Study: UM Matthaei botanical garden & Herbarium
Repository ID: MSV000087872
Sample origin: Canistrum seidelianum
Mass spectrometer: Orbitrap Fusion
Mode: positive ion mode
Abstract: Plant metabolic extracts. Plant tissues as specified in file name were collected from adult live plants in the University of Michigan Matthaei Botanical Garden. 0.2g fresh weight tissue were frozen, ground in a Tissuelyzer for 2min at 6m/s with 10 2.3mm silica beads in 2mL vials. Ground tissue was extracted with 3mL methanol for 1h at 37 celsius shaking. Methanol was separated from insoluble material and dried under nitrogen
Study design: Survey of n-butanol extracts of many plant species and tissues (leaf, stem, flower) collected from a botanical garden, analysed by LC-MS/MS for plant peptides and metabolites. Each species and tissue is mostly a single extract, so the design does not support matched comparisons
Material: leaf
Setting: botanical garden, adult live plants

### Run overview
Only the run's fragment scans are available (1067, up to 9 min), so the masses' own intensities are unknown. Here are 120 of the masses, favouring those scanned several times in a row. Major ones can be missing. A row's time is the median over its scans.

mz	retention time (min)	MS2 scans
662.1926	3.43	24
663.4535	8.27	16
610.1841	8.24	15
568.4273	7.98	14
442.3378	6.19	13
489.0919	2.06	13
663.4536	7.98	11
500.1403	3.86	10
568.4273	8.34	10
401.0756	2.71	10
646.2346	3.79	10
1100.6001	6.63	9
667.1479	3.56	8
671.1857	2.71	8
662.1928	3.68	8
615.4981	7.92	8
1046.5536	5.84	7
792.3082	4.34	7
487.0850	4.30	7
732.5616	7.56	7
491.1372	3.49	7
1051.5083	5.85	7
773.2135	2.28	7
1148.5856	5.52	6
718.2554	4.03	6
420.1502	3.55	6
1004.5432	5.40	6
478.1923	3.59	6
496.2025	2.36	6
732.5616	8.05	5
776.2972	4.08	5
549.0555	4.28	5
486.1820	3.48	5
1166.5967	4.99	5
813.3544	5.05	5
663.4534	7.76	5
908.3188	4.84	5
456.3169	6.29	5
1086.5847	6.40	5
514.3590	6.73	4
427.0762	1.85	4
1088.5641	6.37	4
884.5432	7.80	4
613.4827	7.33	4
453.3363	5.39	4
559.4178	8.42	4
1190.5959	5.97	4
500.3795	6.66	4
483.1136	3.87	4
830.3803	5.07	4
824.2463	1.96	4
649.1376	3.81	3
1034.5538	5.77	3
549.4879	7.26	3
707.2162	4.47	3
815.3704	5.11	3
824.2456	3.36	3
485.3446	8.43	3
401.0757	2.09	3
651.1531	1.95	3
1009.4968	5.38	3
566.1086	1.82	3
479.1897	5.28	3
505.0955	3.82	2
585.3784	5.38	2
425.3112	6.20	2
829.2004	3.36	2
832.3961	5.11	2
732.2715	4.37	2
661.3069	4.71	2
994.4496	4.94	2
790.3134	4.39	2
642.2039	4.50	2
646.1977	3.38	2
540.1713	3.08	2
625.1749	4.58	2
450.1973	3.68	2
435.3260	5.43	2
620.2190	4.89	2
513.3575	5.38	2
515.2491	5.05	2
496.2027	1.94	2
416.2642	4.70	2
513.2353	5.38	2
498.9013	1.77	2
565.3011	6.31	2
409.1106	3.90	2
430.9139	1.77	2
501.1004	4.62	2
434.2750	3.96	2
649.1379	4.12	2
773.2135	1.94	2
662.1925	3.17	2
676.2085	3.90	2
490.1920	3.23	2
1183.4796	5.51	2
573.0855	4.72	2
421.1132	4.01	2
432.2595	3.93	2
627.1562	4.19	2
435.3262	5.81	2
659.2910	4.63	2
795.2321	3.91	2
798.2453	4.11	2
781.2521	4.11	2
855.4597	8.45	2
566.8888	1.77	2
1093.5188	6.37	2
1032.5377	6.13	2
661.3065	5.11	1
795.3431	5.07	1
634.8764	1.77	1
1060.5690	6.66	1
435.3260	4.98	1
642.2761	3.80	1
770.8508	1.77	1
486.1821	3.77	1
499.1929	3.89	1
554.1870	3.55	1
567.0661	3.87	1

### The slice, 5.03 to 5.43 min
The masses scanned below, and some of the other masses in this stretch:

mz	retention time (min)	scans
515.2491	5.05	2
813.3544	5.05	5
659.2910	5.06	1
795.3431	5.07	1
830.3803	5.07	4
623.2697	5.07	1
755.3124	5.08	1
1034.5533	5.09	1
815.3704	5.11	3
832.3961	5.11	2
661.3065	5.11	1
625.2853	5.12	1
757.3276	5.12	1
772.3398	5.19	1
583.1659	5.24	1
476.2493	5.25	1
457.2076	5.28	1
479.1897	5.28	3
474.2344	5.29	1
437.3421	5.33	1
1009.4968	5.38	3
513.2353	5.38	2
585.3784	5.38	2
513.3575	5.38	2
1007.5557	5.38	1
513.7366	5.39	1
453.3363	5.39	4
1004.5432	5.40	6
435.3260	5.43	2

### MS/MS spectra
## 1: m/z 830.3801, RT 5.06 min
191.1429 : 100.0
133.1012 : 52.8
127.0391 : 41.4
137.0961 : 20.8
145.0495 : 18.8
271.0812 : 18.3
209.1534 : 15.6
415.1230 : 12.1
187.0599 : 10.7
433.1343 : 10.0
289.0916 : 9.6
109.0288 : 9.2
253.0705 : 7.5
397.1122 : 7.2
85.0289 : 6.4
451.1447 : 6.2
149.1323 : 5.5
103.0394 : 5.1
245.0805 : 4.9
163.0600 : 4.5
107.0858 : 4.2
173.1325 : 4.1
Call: Ion C39H60NO18+, likely [M+NH4]+ of C39H56O18; structure open. (p = 0.97).
Peak assignments:
85.0289 C4H5O2+
103.0394 C4H7O3+
107.0858 C8H11+
109.0288 C6H5O2+
127.0391 C6H7O3+
133.1012 C10H13+
137.0961 C9H13O+
145.0495 C6H9O4+
149.1323 C11H17+
163.0600 C6H11O5+
173.1325 C13H17+
187.0599 C8H11O5+
191.1429 C13H19O+
209.1534 C13H21O2+
245.0805 C14H13O4+
253.0705 C12H13O6+
271.0812 C12H15O7+
289.0916 C12H17O8+
397.1122 C18H21O10+
415.1230 C18H23O11+
433.1343 C18H25O12+
451.1447 C18H27O13+

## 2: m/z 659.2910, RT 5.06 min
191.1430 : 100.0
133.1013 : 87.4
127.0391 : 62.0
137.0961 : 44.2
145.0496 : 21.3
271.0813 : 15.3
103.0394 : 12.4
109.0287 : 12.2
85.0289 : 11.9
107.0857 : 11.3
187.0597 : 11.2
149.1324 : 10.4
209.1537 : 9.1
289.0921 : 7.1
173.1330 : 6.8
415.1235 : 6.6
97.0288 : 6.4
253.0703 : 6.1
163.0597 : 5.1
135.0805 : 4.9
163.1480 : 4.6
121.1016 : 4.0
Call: Ion C31H47O15+, likely [M+H]+ of C31H46O15; structure open. (p = 0.86).
Peak assignments:
85.0289 C4H5O2+
97.0288 C5H5O2+
103.0394 C4H7O3+
107.0857 C8H11+
109.0287 C6H5O2+
121.1016 C9H13+
127.0391 C6H7O3+
133.1013 C10H13+
135.0805 C9H11O+
137.0961 C9H13O+
145.0496 C6H9O4+
149.1324 C11H17+
163.0597 C6H11O5+
163.1480 C12H19+
173.1330 C13H17+
187.0597 C8H11O5+
191.1430 C13H19O+
209.1537 C13H21O2+
253.0703 C12H13O6+
271.0813 C12H15O7+
289.0921 C12H17O8+
415.1235 C18H23O11+

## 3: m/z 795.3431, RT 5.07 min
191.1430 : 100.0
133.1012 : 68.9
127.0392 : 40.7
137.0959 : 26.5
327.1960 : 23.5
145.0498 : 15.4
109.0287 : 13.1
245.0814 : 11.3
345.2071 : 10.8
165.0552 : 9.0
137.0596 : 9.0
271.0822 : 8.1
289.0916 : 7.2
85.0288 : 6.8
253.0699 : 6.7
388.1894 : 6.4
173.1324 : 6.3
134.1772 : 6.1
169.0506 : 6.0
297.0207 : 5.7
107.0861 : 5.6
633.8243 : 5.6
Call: Elutes with scan 1, and together they fit one molecule, C39H56O18, as [M+NH4]+ there and [M+H-H2O]+ here. Going by this scan only: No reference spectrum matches. Formula: undetermined. Low-mass fragments fit 173.1324 C13H17+, 133.1012 C10H13+, 127.0392 C6H7O3+, 109.0287 C6H5O2+, 107.0861 C8H11+, 85.0288 C4H5O2+.

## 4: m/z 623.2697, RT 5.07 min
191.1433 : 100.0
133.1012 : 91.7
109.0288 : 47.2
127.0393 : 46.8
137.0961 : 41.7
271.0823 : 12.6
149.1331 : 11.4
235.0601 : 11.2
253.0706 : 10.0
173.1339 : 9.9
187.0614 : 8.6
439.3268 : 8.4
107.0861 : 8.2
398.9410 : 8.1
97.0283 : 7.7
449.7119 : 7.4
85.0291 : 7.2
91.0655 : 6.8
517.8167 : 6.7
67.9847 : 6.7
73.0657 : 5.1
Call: Elutes with scan 2, and the two masses fit one molecule, C31H46O15, as [M+H]+ there and [M+H-2H2O]+ here. That would make the ion C31H43O13+.
Peak assignments:
73.0657 C4H9O+
85.0291 C4H5O2+
97.0283 C5H5O2+
107.0861 C8H11+
109.0288 C6H5O2+
127.0393 C6H7O3+
133.1012 C10H13+
137.0961 C9H13O+
149.1331 C11H17+
191.1433 C13H19O+
235.0601 C12H11O5+
253.0706 C12H13O6+
271.0823 C12H15O7+

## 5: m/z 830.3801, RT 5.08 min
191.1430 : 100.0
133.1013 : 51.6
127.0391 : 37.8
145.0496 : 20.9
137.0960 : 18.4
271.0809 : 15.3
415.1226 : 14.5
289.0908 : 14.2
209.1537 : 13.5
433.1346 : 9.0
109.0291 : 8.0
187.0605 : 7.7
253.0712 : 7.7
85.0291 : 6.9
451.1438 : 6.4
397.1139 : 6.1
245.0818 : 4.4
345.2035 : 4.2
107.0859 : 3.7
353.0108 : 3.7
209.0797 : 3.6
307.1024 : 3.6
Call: Ion C39H60NO18+, likely [M+NH4]+ of C39H56O18; structure open. (p = 0.98).
Peak assignments:
85.0291 C4H5O2+
109.0291 C6H5O2+
127.0391 C6H7O3+
133.1013 C10H13+
137.0960 C9H13O+
145.0496 C6H9O4+
187.0605 C8H11O5+
191.1430 C13H19O+
209.1537 C13H21O2+
245.0818 C14H13O4+
253.0712 C12H13O6+
271.0809 C12H15O7+
289.0908 C12H17O8+
397.1139 C18H21O10+
415.1226 C18H23O11+
433.1346 C18H25O12+
451.1438 C18H27O13+

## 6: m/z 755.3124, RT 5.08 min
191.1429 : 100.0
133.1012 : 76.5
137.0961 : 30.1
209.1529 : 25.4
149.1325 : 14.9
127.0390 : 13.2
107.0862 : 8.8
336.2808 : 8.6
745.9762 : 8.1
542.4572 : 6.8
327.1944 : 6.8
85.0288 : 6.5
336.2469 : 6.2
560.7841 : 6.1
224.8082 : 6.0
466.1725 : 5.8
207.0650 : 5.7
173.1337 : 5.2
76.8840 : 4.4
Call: Best ion formula, uncertain: C36H51O17+. This ion alone may not settle the call. (p = 0.58).
Peak assignments:
85.0288 C4H5O2+
107.0862 C8H11+
127.0390 C6H7O3+
133.1012 C10H13+
137.0961 C9H13O+
149.1325 C11H17+
191.1429 C13H19O+
207.0650 C11H11O4+
209.1529 C13H21O2+
327.1944 C21H27O3+

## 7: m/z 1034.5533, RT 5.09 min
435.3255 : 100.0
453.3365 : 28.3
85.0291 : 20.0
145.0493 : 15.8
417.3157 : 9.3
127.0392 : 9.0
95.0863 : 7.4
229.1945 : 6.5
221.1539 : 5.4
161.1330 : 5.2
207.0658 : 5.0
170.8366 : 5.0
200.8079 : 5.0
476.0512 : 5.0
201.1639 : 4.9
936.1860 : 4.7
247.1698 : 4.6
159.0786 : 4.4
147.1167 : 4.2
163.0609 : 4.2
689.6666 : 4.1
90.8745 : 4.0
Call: Ion C50H84NO21+, likely [M+NH4]+ of C50H80O21; structure open. (p = 0.95).
Peak assignments:
85.0291 C4H5O2+
95.0863 C7H11+
127.0392 C6H7O3+
145.0493 C6H9O4+
147.1167 C11H15+
161.1330 C12H17+
163.0609 C6H11O5+
201.1639 C15H21+
207.0658 C11H11O4+
221.1539 C14H21O2+
229.1945 C17H25+
247.1698 C16H23O2+
417.3157 C30H41O+
435.3255 C30H43O2+
453.3365 C30H45O3+

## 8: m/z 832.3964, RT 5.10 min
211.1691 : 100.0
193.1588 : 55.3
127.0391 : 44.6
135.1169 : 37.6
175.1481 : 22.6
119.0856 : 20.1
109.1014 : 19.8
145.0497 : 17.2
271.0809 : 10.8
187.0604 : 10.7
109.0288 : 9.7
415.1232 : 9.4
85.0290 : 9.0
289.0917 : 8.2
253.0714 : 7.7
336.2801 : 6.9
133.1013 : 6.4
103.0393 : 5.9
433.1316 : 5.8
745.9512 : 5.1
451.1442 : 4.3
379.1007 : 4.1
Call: Ion C39H62NO18+, likely [M+NH4]+ of C39H58O18; structure open. (p = 0.86).
Peak assignments:
85.0290 C4H5O2+
103.0393 C4H7O3+
109.0288 C6H5O2+
109.1014 C8H13+
119.0856 C9H11+
127.0391 C6H7O3+
133.1013 C10H13+
135.1169 C10H15+
145.0497 C6H9O4+
175.1481 C13H19+
187.0604 C8H11O5+
193.1588 C13H21O+
211.1691 C13H23O2+
253.0714 C12H13O6+
271.0809 C12H15O7+
289.0917 C12H17O8+
379.1007 C18H19O9+
415.1232 C18H23O11+
451.1442 C18H27O13+

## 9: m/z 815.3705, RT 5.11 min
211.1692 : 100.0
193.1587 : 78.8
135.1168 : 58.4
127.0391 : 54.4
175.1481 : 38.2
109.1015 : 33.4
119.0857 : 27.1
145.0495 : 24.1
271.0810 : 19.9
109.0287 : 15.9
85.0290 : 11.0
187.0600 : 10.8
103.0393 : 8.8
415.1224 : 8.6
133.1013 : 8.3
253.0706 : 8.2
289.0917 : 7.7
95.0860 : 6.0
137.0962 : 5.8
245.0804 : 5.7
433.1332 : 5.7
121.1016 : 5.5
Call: Comes out with scan 8, and together they fit one molecule, C39H58O18, as [M+NH4]+ there and [M+H]+ here. So this ion is probably C39H59O18+.
Peak assignments:
85.0290 C4H5O2+
95.0860 C7H11+
103.0393 C4H7O3+
109.0287 C6H5O2+
109.1015 C8H13+
119.0857 C9H11+
121.1016 C9H13+
127.0391 C6H7O3+
133.1013 C10H13+
135.1168 C10H15+
137.0962 C9H13O+
145.0495 C6H9O4+
175.1481 C13H19+
187.0600 C8H11O5+
193.1587 C13H21O+
211.1692 C13H23O2+
245.0804 C14H13O4+
253.0706 C12H13O6+
271.0810 C12H15O7+
289.0917 C12H17O8+
415.1224 C18H23O11+
433.1332 C18H25O12+

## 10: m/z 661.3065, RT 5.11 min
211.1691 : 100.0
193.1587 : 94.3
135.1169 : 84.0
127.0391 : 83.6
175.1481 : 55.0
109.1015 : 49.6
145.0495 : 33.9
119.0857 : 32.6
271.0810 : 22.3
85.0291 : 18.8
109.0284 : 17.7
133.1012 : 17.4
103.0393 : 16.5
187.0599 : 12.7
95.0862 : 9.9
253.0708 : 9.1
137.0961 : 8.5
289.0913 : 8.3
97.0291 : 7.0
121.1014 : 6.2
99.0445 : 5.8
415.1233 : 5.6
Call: Ion C31H49O15+, likely [M+H]+ of C31H48O15; structure open. (p = 0.81).
Peak assignments:
85.0291 C4H5O2+
95.0862 C7H11+
97.0291 C5H5O2+
99.0445 C5H7O2+
103.0393 C4H7O3+
109.0284 C6H5O2+
109.1015 C8H13+
119.0857 C9H11+
121.1014 C9H13+
127.0391 C6H7O3+
133.1012 C10H13+
135.1169 C10H15+
137.0961 C9H13O+
145.0495 C6H9O4+
175.1481 C13H19+
187.0599 C8H11O5+
193.1587 C13H21O+
211.1691 C13H23O2+
253.0708 C12H13O6+
271.0810 C12H15O7+
289.0913 C12H17O8+
415.1233 C18H23O11+

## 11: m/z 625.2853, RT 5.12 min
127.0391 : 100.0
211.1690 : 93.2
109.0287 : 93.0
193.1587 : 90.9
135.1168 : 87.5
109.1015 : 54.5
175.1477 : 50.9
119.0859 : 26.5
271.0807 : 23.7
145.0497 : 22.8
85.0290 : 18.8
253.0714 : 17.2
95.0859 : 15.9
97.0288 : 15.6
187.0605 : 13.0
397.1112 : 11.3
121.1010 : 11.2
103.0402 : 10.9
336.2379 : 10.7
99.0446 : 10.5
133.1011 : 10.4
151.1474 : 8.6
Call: Appears at about the same time as scan 10, and the two masses fit one molecule, C31H48O15, as [M+H]+ there and [M+H-2H2O]+ here. That would make the ion C31H45O13+.
Peak assignments:
85.0290 C4H5O2+
95.0859 C7H11+
97.0288 C5H5O2+
99.0446 C5H7O2+
109.0287 C6H5O2+
109.1015 C8H13+
119.0859 C9H11+
121.1010 C9H13+
127.0391 C6H7O3+
133.1011 C10H13+
135.1168 C10H15+
145.0497 C6H9O4+
151.1474 C11H19+
175.1477 C13H19+
187.0605 C8H11O5+
193.1587 C13H21O+
211.1690 C13H23O2+
253.0714 C12H13O6+
271.0807 C12H15O7+

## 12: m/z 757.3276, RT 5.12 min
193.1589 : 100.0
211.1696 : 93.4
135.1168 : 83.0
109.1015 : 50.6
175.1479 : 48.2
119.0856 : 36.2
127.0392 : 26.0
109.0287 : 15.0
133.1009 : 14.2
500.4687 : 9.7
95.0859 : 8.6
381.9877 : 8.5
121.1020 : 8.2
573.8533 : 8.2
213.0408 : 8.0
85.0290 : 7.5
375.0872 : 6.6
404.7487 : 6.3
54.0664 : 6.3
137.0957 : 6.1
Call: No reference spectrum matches. Ranked ion formulas (unconfirmed): C36H53O17+ 0.75. Top candidate: [M+H]+ of C36H52O17. Under C36H53O17+: assigned ions: 375.0872 C22H15O6+, 211.1696 C13H23O2+, 193.1589 C13H21O+, 175.1479 C13H19+, 137.0957 C9H13O+, 135.1168 C10H15+, 133.1009 C10H13+, 127.0392 C6H7O3+, 121.1020 C9H13+, 119.0856 C9H11+, 109.1015 C8H13+, 109.0287 C6H5O2+, 95.0859 C7H11+, 85.0290 C4H5O2+.

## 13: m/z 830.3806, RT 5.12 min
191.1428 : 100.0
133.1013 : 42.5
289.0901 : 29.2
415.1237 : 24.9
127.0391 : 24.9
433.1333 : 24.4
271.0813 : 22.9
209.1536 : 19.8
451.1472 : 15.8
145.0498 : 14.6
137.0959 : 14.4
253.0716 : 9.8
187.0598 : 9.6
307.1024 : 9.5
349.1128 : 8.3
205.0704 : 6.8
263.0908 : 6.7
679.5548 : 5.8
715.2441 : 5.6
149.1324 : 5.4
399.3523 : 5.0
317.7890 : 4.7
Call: Ion formula C39H60NO18+; adduct and structure open. (p = 0.98).
Peak assignments:
127.0391 C6H7O3+
133.1013 C10H13+
137.0959 C9H13O+
145.0498 C6H9O4+
149.1324 C11H17+
187.0598 C8H11O5+
191.1428 C13H19O+
205.0704 C8H13O6+
209.1536 C13H21O2+
253.0716 C12H13O6+
263.0908 C14H15O5+
271.0813 C12H15O7+
307.1024 C12H19O9+
349.1128 C14H21O10+
415.1237 C18H23O11+
433.1333 C18H25O12+
715.2441 C32H43O18+

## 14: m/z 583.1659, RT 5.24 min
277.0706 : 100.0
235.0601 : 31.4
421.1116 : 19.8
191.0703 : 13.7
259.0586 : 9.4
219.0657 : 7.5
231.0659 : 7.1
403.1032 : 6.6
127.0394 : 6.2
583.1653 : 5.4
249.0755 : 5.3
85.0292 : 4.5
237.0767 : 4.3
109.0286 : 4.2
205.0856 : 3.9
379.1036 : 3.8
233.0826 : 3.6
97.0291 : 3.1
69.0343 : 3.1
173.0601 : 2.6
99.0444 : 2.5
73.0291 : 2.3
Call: Best ion formula, uncertain: C26H31O15+. (p = 0.63).
Peak assignments:
85.0292 C4H5O2+
109.0286 C6H5O2+
127.0394 C6H7O3+
191.0703 C11H11O3+
219.0657 C12H11O4+
231.0659 C13H11O4+
235.0601 C12H11O5+
237.0767 C12H13O5+
249.0755 C13H13O5+
277.0706 C14H13O6+
403.1032 C20H19O9+
421.1116 C20H21O10+
583.1653 C26H31O15+ precursor

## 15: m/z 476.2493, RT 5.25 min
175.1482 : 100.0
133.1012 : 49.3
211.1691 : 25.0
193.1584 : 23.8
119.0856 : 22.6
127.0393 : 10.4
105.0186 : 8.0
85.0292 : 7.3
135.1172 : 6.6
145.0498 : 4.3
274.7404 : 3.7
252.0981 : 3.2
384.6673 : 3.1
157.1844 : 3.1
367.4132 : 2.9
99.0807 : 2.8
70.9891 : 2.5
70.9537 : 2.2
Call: Ion C22H38NO10+, likely [M+NH4]+ of C22H34O10; structure open. (p = 0.94).
Ranked candidates for C22H34O10 [M+NH4]+:
CC1=CC(=O)CC(C)(C)C1CCC(C)OC1OC(COC(=O)CC(=O)O)C(O)C(O)C1O 38%
CC(=O)CCC1=C(C)CC(OC2OC(COC(=O)CC(=O)O)C(O)C(O)C2O)CC1(C)C (in silico) 4%
other 58%
Peak assignments:
85.0292 C4H5O2+
105.0186 C3H5O4+
119.0856 C9H11+
127.0393 C6H7O3+
133.1012 C10H13+
135.1172 C10H15+
145.0498 C6H9O4+
175.1482 C13H19+
193.1584 C13H21O+
211.1691 C13H23O2+

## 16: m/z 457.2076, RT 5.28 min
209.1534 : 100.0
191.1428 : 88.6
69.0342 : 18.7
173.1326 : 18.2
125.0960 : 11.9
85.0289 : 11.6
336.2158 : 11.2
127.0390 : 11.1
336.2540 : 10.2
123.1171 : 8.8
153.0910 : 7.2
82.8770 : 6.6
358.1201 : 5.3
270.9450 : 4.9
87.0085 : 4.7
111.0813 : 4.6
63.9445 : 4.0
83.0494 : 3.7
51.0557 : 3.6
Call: Ion C22H33O10+, likely [M+H]+ of C22H32O10; structure open. (p = 0.90).
Ranked candidates for C22H32O10 [M+H]+:
CC1=CC(=O)CC(C)(C)C1C=CC(C)OC1OC(COC(=O)CC(=O)O)C(O)C(O)C1O (in silico) 14%
other 86%
Peak assignments:
69.0342 C4H5O+
85.0289 C4H5O2+
87.0085 C3H3O3+
111.0813 C7H11O+
123.1171 C9H15+
125.0960 C8H13O+
127.0390 C6H7O3+
153.0910 C9H13O2+
173.1326 C13H17+
191.1428 C13H19O+
209.1534 C13H21O2+

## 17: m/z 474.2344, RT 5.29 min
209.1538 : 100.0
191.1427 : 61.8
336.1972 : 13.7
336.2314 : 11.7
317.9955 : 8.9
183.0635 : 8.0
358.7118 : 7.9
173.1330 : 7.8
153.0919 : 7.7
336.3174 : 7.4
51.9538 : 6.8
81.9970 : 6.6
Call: Elutes with scan 16, and together they fit one molecule, C22H32O10, as [M+H]+ there and [M+NH4]+ here. So this ion is probably C22H36NO10+.
Peak assignments:
153.0919 C9H13O2+
173.1330 C13H17+
191.1427 C13H19O+
209.1538 C13H21O2+
336.2314 C20H32O4+•

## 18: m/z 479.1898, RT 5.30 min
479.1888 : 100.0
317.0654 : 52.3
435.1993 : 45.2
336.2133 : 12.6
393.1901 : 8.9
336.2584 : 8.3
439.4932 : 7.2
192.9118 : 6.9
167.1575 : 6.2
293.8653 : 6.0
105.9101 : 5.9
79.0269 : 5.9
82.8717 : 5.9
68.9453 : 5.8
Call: Appears at about the same time as scan 16, and the two masses fit one molecule, C22H32O10, as [M+H]+ there and [M+Na]+ here. That would make the ion C22H32NaO10+.

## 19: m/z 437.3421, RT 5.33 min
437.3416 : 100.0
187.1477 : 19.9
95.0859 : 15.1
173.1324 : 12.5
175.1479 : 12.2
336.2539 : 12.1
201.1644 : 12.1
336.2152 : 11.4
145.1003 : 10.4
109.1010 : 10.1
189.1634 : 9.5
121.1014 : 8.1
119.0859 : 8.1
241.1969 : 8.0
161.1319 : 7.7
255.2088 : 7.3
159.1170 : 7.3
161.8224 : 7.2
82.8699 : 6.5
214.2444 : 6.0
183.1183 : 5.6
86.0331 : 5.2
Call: Ion formula C30H45O2+; adduct and structure open. (p = 0.98).
Peak assignments:
95.0859 C7H11+
109.1010 C8H13+
119.0859 C9H11+
121.1014 C9H13+
159.1170 C12H15+
161.1319 C12H17+
173.1324 C13H17+
175.1479 C13H19+
187.1477 C14H19+
189.1634 C14H21+
201.1644 C15H21+
437.3416 C30H45O2+ precursor

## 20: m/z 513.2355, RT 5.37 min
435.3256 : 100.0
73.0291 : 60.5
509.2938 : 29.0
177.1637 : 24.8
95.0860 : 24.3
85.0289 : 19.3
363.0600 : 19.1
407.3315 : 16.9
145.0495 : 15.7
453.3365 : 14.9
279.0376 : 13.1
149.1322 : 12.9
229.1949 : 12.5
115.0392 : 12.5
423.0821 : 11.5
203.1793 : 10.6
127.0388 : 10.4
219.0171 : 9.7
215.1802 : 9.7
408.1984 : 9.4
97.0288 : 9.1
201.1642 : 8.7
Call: Ion C26H33N4O7+, likely [M+H]+ of C26H32N4O7; structure open. This scan alone may not settle the call. (p = 0.75).
Peak assignments:
73.0291 C3H5O2+
85.0289 C4H5O2+
95.0860 C7H11+
97.0288 C5H5O2+
115.0392 C5H7O3+
127.0388 C6H7O3+
145.0495 C6H9O4+
149.1322 C11H17+
177.1637 C13H21+
201.1642 C15H21+
203.1793 C15H23+
215.1802 C16H23+
229.1949 C17H25+

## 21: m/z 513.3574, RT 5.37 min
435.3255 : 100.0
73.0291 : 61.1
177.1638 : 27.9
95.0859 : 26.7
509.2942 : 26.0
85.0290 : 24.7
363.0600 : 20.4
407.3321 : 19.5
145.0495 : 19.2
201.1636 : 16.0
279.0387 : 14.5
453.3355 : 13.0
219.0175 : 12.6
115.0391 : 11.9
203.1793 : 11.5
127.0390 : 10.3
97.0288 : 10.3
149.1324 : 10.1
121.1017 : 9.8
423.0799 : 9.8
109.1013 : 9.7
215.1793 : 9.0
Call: Best ion formula, uncertain: C32H49O5+. (p = 0.77).
Peak assignments:
73.0291 C3H5O2+
85.0290 C4H5O2+
95.0859 C7H11+
97.0288 C5H5O2+
109.1013 C8H13+
115.0391 C5H7O3+
121.1017 C9H13+
127.0390 C6H7O3+
145.0495 C6H9O4+
149.1324 C11H17+
177.1638 C13H21+
201.1636 C15H21+
203.1793 C15H23+
215.1793 C16H23+
407.3321 C29H43O+
435.3255 C30H43O2+
453.3355 C30H45O3+

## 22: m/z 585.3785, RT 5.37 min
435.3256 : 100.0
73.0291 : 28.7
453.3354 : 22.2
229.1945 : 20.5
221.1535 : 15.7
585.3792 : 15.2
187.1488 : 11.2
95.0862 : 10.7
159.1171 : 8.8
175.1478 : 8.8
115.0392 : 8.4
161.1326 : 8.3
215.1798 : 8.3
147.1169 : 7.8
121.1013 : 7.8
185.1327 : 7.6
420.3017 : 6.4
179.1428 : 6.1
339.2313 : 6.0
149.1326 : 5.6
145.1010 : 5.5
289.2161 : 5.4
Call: Ion formula C35H53O7+; adduct and structure open. (p = 0.97).
Ranked candidates for C35H54O8 [M+H-H2O]+:
UNII-HKA5772VF6, C=C(C)C1OC23OC1CC(C)C2C1(C)CCC24CC25CCC(OC2OCC(O)C(O)C2O)C(C)(C)C5CCC4C1(C)C3O 10%
other 90%
Peak assignments:
73.0291 C3H5O2+
95.0862 C7H11+
115.0392 C5H7O3+
121.1013 C9H13+
145.1010 C11H13+
147.1169 C11H15+
149.1326 C11H17+
159.1171 C12H15+
161.1326 C12H17+
175.1478 C13H19+
179.1428 C12H19O+
185.1327 C14H17+
187.1488 C14H19+
215.1798 C16H23+
221.1535 C14H21O2+
229.1945 C17H25+
289.2161 C19H29O2+
339.2313 C23H31O2+
435.3256 C30H43O2+
453.3354 C30H45O3+
585.3792 C35H53O7+ precursor

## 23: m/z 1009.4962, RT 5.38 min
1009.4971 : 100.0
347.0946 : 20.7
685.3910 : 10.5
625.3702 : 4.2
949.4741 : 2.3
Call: Ion C49H78NaO20+, likely [M+Na]+ of C49H78O20; structure open. (p = 0.99). Likely class: Prenol lipids.
Peak assignments:
347.0946 C12H20NaO10+
625.3702 C35H54NaO8+
685.3910 C37H58NaO10+
949.4741 C47H74NaO18+
1009.4971 C49H78NaO20+ precursor

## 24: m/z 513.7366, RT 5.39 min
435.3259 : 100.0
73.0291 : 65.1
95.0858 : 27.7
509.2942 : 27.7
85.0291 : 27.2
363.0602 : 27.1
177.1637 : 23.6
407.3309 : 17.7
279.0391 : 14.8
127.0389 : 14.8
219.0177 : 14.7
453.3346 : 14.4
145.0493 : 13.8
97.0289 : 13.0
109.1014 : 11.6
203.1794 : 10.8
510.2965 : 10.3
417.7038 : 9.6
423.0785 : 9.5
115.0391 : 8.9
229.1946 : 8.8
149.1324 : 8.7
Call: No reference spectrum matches. Formula: undetermined. Low-mass fragments fit 149.1324 C11H17+, 115.0391 C5H7O3+, 109.1014 C8H13+, 97.0289 C5H5O2+, 95.0858 C7H11+, 85.0291 C4H5O2+, 73.0291 C3H5O2+.

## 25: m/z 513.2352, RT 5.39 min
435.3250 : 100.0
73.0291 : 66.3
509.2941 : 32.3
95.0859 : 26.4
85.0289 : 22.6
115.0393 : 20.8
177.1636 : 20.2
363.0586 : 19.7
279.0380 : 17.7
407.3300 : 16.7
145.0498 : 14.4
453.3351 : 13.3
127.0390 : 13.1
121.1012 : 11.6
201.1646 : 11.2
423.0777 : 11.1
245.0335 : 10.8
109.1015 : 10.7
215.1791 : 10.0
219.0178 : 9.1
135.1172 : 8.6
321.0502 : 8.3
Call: Ion C26H33N4O7+, likely [M+H]+ of C26H32N4O7; structure open. This scan alone may not settle the call. (p = 0.78).
Peak assignments:
73.0291 C3H5O2+
85.0289 C4H5O2+
95.0859 C7H11+
109.1015 C8H13+
115.0393 C5H7O3+
121.1012 C9H13+
127.0390 C6H7O3+
135.1172 C10H15+
145.0498 C6H9O4+
177.1636 C13H21+
201.1646 C15H21+
215.1791 C16H23+
279.0380 C12H9NO7+•

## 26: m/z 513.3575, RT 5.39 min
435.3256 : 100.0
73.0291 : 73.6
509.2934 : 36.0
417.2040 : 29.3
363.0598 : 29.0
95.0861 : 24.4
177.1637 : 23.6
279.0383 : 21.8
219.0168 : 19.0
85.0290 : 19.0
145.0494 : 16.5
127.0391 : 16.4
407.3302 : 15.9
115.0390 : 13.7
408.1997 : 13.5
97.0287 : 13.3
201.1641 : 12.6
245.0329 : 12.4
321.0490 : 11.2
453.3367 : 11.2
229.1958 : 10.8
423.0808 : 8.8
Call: Best ion formula, uncertain: C32H49O5+. (p = 0.77).
Peak assignments:
73.0291 C3H5O2+
85.0290 C4H5O2+
95.0861 C7H11+
97.0287 C5H5O2+
115.0390 C5H7O3+
127.0391 C6H7O3+
145.0494 C6H9O4+
177.1637 C13H21+
201.1641 C15H21+
229.1958 C17H25+
407.3302 C29H43O+
435.3256 C30H43O2+
453.3367 C30H45O3+

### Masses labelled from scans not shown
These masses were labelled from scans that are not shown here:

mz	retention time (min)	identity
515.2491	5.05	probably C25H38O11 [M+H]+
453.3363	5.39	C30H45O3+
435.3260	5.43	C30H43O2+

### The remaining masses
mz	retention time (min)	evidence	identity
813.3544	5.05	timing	probably [M+H]+ of the molecule that gives 830.3803 (C39H56O18)
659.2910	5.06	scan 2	probably C31H46O15 [M+H]+
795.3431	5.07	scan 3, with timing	probably [M+H-H2O]+ of the molecule that gives 830.3803 (C39H56O18)
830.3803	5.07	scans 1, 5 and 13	probably C39H56O18 [M+NH4]+
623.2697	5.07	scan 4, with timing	probably [M+H-2H2O]+ of the molecule that gives 659.2910 (C31H46O15)
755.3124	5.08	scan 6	tentatively C36H51O17+
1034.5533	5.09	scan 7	probably C50H80O21 [M+NH4]+
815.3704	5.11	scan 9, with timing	probably [M+H]+ of the molecule that gives 832.3961 (C39H58O18)
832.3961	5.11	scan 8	probably C39H58O18 [M+NH4]+
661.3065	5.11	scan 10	probably C31H48O15 [M+H]+
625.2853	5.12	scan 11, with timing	probably [M+H-2H2O]+ of the molecule that gives 661.3065 (C31H48O15)
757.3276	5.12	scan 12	not assigned
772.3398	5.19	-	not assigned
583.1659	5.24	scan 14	tentatively C26H31O15+
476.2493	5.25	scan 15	probably C22H34O10 [M+NH4]+
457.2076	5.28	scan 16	probably C22H32O10 [M+H]+
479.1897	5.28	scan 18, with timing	probably [M+Na]+ of the molecule that gives 457.2076 (C22H32O10)
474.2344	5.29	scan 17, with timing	probably [M+NH4]+ of the molecule that gives 457.2076 (C22H32O10)
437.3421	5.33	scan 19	C30H45O2+
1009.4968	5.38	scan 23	probably C49H78O20 [M+Na]+
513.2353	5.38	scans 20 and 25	probably C26H32N4O7 [M+H]+
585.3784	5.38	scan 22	C35H53O7+
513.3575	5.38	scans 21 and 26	tentatively C32H49O5+
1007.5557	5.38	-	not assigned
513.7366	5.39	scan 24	not assigned
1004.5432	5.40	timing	probably [M+NH4]+ of the molecule that gives 1009.4968 (C49H78O20)

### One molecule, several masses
- At 5.06 min, 2 masses probably come from one molecule, C31H46O15: 659.2910 [M+H]+ and 623.2697 [M+H-2H2O]+.
- At 5.07 min, 3 masses probably come from one molecule, C39H56O18: 830.3803 [M+NH4]+, 813.3544 [M+H]+ and 795.3431 [M+H-H2O]+.
- At 5.11 min, 2 masses probably come from one molecule, C39H58O18: 832.3961 [M+NH4]+ and 815.3704 [M+H]+.
- At 5.11 min, 2 masses probably come from one molecule, C31H48O15: 661.3065 [M+H]+ and 625.2853 [M+H-2H2O]+.
- At 5.28 min, 3 masses probably come from one molecule, C22H32O10: 457.2076 [M+H]+, 479.1897 [M+Na]+ and 474.2344 [M+NH4]+.
- At 5.38 min, 2 masses probably come from one molecule, C49H78O20: 1009.4968 [M+Na]+ and 1004.5432 [M+NH4]+.